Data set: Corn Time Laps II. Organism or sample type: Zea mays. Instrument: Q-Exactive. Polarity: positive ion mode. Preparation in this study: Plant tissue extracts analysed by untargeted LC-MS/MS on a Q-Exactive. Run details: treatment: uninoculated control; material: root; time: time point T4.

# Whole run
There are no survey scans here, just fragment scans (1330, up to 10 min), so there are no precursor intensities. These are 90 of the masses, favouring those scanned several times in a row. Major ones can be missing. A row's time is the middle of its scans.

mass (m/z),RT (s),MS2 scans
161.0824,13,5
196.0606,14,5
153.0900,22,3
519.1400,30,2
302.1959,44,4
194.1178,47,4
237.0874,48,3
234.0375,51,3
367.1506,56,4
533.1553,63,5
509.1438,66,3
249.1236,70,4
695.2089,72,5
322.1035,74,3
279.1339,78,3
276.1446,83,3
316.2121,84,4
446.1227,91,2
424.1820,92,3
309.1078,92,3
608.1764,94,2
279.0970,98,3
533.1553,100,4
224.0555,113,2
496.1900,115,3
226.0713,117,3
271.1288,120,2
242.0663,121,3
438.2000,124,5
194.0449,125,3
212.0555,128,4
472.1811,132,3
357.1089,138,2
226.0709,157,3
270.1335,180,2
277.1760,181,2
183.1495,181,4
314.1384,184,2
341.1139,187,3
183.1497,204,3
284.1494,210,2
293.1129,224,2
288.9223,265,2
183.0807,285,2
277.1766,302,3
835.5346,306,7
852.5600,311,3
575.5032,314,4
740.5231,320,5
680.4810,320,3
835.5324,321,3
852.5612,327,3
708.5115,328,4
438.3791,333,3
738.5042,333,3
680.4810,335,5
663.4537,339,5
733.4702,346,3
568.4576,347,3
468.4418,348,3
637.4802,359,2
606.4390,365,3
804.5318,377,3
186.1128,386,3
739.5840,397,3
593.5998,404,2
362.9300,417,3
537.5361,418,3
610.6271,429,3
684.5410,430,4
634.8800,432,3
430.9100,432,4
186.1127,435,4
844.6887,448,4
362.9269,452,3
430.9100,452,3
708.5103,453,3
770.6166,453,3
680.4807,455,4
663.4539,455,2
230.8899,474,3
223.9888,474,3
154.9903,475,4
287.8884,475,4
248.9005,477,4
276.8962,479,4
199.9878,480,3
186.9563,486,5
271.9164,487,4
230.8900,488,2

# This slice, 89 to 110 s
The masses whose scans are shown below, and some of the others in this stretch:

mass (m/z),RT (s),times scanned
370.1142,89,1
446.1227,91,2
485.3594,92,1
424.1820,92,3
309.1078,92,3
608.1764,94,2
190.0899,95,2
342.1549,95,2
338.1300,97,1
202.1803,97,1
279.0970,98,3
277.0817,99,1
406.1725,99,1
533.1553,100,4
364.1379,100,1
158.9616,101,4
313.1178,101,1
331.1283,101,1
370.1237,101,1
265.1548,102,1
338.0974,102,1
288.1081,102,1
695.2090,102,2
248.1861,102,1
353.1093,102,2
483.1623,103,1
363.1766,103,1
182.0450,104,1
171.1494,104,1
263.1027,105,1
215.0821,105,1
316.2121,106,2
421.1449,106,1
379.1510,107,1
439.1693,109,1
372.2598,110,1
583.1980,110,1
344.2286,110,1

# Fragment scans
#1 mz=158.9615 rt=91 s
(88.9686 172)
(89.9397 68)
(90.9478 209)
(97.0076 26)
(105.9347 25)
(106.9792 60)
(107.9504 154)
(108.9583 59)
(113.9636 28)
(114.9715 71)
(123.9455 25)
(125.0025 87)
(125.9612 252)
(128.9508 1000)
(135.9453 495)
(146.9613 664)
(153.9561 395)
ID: Likely salt cluster ion. (p = 0.80)

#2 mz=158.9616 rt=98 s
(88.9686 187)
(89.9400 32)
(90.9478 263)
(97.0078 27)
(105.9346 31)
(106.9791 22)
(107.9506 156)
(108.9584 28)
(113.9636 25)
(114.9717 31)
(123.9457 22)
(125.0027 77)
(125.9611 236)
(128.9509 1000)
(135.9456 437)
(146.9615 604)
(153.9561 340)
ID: Likely salt cluster ion. (p = 0.80)

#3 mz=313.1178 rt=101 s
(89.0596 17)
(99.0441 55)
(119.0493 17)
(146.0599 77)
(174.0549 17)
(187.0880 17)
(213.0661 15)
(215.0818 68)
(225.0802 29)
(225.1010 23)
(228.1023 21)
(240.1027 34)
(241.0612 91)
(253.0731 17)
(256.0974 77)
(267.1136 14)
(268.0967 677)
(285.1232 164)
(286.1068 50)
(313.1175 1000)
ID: Likely metal adduct ion. (p = 0.52)

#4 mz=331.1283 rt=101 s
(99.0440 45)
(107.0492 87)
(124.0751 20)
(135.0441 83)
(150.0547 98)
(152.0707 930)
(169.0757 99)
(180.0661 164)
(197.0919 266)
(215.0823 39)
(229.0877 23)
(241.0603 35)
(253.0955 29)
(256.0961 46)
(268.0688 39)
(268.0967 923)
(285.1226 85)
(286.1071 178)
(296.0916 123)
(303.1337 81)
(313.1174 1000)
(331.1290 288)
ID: Level 4: C17H18N2O5 | [M+H]+.
Assigned peaks: m/z 99.0440 C5H7O2+ | m/z 107.0492 C7H7O+ | m/z 135.0441 C8H7O2+ | m/z 150.0547 C8H8NO2+ | m/z 152.0707 C8H10NO2+ | m/z 169.0757 C11H9N2+ | m/z 180.0661 C9H10NO3+ | m/z 197.0919 C9H13N2O3+ | m/z 256.0961 C15H14NO3+ | m/z 268.0967 C16H14NO3+ | m/z 285.1226 C16H17N2O3+ | m/z 286.1071 C16H16NO4+ | m/z 296.0916 C17H14NO4+ | m/z 303.1337 C16H19N2O4+ | m/z 313.1174 C17H17N2O4+ | m/z 331.1290 precursor

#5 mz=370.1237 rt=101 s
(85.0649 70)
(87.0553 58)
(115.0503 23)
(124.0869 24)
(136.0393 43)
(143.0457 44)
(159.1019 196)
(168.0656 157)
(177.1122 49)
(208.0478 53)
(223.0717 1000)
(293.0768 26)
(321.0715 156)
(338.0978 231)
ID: Candidate ion formulas, none certain: C16H21FN3O4S+ 0.78; C15H20N3O8+ 0.22. The first would be C16H20FN3O4S as [M+H]+. Under C16H21FN3O4S+: assigned product ions: 338.0978 C15H17FN3O3S+, 321.0715 C15H14FN2O3S+, 223.0717 C10H11N2O4+, 168.0656 C8H10NO3+, 159.1019 C8H15O3+, 136.0393 C7H6NO2+, 87.0553 C3H7N2O+, 85.0649 C5H9O+. Precursor loses CH4O to 338.0978.

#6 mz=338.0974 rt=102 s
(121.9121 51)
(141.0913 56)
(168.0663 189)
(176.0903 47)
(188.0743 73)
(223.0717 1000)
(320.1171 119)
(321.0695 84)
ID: Small ions: 168.0663 C8H10NO3+, 141.0913 C8H13O2+.

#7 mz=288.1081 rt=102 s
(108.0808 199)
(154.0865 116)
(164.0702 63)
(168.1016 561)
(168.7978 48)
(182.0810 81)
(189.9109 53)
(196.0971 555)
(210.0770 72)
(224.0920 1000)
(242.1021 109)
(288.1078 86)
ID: Ion C12H18NO7+, likely [M+H]+ of C12H17NO7; structure open. (p = 0.90).
Assigned peaks: m/z 108.0808 C7H10N+ | m/z 154.0865 C8H12NO2+ | m/z 164.0702 C9H10NO2+ | m/z 168.1016 C9H14NO2+ | m/z 182.0810 C9H12NO3+ | m/z 196.0971 C10H14NO3+ | m/z 210.0770 C10H12NO4+ | m/z 224.0920 C11H14NO4+ | m/z 242.1021 C11H16NO5+ | m/z 288.1078 precursor

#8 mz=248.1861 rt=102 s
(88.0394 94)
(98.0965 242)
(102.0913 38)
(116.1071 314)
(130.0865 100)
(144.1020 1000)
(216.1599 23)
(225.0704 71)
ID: Ion formula C12H26NO4+; adduct and structure open. (p = 0.99). Class: Carboxylic acids and derivatives.
Assigned peaks: m/z 88.0394 C3H6NO2+ | m/z 98.0965 C6H12N+ | m/z 116.1071 C6H14NO+ | m/z 130.0865 C6H12NO2+ | m/z 144.1020 C7H14NO2+

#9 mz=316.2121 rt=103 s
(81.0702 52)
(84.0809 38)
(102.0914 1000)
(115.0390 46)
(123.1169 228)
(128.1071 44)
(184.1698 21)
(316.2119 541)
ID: Ion C16H30NO5+, likely [M+H]+ of C16H29NO5; structure open. (p = 0.91).
Assigned peaks: m/z 81.0702 C6H9+ | m/z 102.0914 C5H12NO+ | m/z 115.0390 C5H7O3+ | m/z 123.1169 C9H15+ | m/z 128.1071 C7H14NO+ | m/z 316.2119 precursor
Possible structures for C16H29NO5 [M+H]+ (probability): COC(=O)CCC(=O)OCCN1C(C)(C)CC(O)CC1(C)C: 0.11 | CC1(C)CC(OC(=O)CCCC(=O)O)CC(C)(C)N1CCO (in silico): 0.03 | COC(=O)CCC(=O)OC1CC(C)(C)N(CCO)C(C)(C)C1 (in silico): 0.03 | none of these: 0.83

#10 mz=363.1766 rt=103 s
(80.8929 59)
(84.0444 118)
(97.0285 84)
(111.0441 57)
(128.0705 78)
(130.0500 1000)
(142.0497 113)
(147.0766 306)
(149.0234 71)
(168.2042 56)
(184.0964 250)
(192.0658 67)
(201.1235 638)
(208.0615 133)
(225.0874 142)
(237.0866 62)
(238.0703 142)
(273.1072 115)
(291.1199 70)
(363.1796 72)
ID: Precursor loses C6H10O5 to 201.1235. Small ions: 147.0766 C5H11N2O3+, 142.0497 C6H8NO3+, 130.0500 C5H8NO3+, 128.0705 C6H10NO2+, 111.0441 C6H7O2+, 97.0285 C5H5O2+, 84.0444 C4H6NO+.

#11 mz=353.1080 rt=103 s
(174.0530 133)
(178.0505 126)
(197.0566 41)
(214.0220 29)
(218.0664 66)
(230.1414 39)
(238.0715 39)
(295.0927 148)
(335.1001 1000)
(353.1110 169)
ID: Appears at about the same time as scan 4, and together they fit one molecule, C17H18N2O5, as [M+H]+ there and [M+Na]+ here. Going by this scan only: No annotation.

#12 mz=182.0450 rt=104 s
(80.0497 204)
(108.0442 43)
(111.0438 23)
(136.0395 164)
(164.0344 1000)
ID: Ion C8H8NO4+, likely [M+H]+ of C8H7NO4; structure open. (p = 1.00).
Assigned peaks: m/z 80.0497 C5H6N+ | m/z 108.0442 C6H6NO+ | m/z 136.0395 C7H6NO2+ | m/z 164.0344 C8H6NO3+
Possible structures for C8H7NO4 [M+H]+ (probability): 4-aminophthalic acid, Nc1ccc(C(=O)O)c(C(=O)O)c1: 0.15 | DIBOA, O=C1C(O)Oc2ccccc2N1O: 0.14 | none of these: 0.71

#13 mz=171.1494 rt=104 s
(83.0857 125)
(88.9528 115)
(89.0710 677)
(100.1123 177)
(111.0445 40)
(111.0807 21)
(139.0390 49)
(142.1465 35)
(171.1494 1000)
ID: Ion C9H19N2O+, likely [M+H]+ of C9H18N2O; structure open. (p = 0.92).
Assigned peaks: m/z 83.0857 C6H11+ | m/z 89.0710 C3H9N2O+ | m/z 100.1123 C6H14N+ | m/z 171.1494 precursor
Possible structures for C9H18N2O [M+H]+ (probability): 2-amino-N-cyclohexylpropanamide, CC(N)C(=O)NC1CCCCC1: 0.04 | 2-(methylamino)-N-(1-methylcyclopentyl)acetamide, CNCC(=O)NC1(C)CCCC1: 0.04 | 1-Cyclohexyl-3-ethylurea, CCNC(=O)NC1CCCCC1: 0.04 | none of these: 0.88

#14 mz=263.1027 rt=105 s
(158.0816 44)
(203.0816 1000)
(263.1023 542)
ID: Ion C13H15N2O4+, likely [M+H]+ of C13H14N2O4; structure open. (p = 0.89).
Assigned peaks: m/z 158.0816 C7H12NO3+ | m/z 203.0816 C11H11N2O2+ | m/z 263.1023 precursor

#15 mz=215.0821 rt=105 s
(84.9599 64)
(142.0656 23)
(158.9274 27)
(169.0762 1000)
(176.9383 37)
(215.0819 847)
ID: Tentative composition C12H11N2O2+. (p = 0.60).
Assigned peaks: m/z 169.0762 C11H9N2+ | m/z 215.0819 precursor
Possible structures for C12H10N2O2 [M+H]+ (probability): 4,9-dihydro-3H-pyrido[3,4-b]indole-3-carboxylic acid, O=C(O)C1Cc2c([nH]c3ccccc23)C=N1: 0.35 | none of these: 0.65

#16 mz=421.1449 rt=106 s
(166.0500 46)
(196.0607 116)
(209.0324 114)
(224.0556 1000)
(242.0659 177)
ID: Ion C16H25N2O11+, likely [M+NH4]+ of C16H21NO11; structure open. (p = 0.99).
Assigned peaks: m/z 166.0500 C8H8NO3+ | m/z 196.0607 C9H10NO4+ | m/z 209.0324 C9H7NO5+• | m/z 224.0556 C10H10NO5+ | m/z 242.0659 C10H12NO6+

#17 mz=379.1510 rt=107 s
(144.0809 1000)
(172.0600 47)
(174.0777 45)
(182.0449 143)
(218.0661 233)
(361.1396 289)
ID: Ion C18H23N2O7+, likely [M+H]+ of C18H22N2O7; structure open. (p = 0.90).
Assigned peaks: m/z 144.0809 C10H10N+ | m/z 172.0600 C7H10NO4+ | m/z 182.0449 C8H8NO4+ | m/z 218.0661 C8H12NO6+ | m/z 361.1396 C18H21N2O6+

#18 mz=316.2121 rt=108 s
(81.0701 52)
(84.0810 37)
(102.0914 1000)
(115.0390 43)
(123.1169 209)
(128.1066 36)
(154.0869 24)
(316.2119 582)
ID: Ion C16H30NO5+, likely [M+H]+ of C16H29NO5; structure open. (p = 0.91). Class: Fatty Acyls.
Assigned peaks: m/z 81.0701 C6H9+ | m/z 102.0914 C5H12NO+ | m/z 115.0390 C5H7O3+ | m/z 123.1169 C9H15+ | m/z 316.2119 precursor
Possible structures for C16H29NO5 [M+H]+ (probability): COC(=O)CCC(=O)OCCN1C(C)(C)CC(O)CC1(C)C: 0.11 | CC1(C)CC(OC(=O)CCCC(=O)O)CC(C)(C)N1CCO (in silico): 0.03 | COC(=O)CCC(=O)OC1CC(C)(C)N(CCO)C(C)(C)C1 (in silico): 0.03 | none of these: 0.83

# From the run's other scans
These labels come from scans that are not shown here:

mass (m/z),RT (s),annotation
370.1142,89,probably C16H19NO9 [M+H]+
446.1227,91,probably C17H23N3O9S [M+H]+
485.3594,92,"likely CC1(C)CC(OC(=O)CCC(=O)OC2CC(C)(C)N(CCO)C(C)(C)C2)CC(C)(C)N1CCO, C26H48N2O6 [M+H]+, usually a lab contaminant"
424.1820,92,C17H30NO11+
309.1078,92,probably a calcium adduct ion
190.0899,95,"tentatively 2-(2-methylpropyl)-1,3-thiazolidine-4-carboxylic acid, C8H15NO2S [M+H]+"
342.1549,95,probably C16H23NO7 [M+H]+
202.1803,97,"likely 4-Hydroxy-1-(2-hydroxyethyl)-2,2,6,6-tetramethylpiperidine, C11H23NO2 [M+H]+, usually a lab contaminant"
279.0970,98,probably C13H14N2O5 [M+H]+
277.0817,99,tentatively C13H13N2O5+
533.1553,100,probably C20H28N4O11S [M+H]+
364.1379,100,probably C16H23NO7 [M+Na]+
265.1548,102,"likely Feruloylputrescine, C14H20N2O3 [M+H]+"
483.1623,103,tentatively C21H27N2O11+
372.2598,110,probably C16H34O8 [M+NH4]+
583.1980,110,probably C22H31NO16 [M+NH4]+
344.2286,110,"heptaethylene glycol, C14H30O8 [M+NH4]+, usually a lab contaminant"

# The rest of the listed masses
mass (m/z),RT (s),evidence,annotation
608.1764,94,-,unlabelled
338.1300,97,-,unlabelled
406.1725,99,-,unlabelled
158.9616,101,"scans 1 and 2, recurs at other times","probably a salt cluster ion (perhaps background, or a peak's tail)"
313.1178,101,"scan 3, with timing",probably [M+H-H2O]+ of the molecule that gives 331.1283 (C17H18N2O5)
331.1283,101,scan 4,probably C17H18N2O5 [M+H]+
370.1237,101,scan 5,unlabelled
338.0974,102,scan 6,unlabelled
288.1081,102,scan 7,probably C12H17NO7 [M+H]+
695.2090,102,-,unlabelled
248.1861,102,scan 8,C12H26NO4+
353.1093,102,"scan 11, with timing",probably [M+Na]+ of the molecule that gives 331.1283 (C17H18N2O5)
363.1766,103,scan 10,unlabelled
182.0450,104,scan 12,probably C8H7NO4 [M+H]+
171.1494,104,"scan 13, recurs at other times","probably C9H18N2O [M+H]+ (perhaps background, or a peak's tail)"
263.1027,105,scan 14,probably C13H14N2O4 [M+H]+
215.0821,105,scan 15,tentatively C12H11N2O2+
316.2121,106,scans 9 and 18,probably C16H29NO5 [M+H]+
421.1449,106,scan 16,probably C16H21NO11 [M+NH4]+
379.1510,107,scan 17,probably C18H22N2O7 [M+H]+
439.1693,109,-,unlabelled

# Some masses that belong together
- At 101 s, 3 masses probably come from one molecule, C17H18N2O5: 331.1283 [M+H]+, 353.1093 [M+Na]+ and 313.1178 [M+H-H2O]+.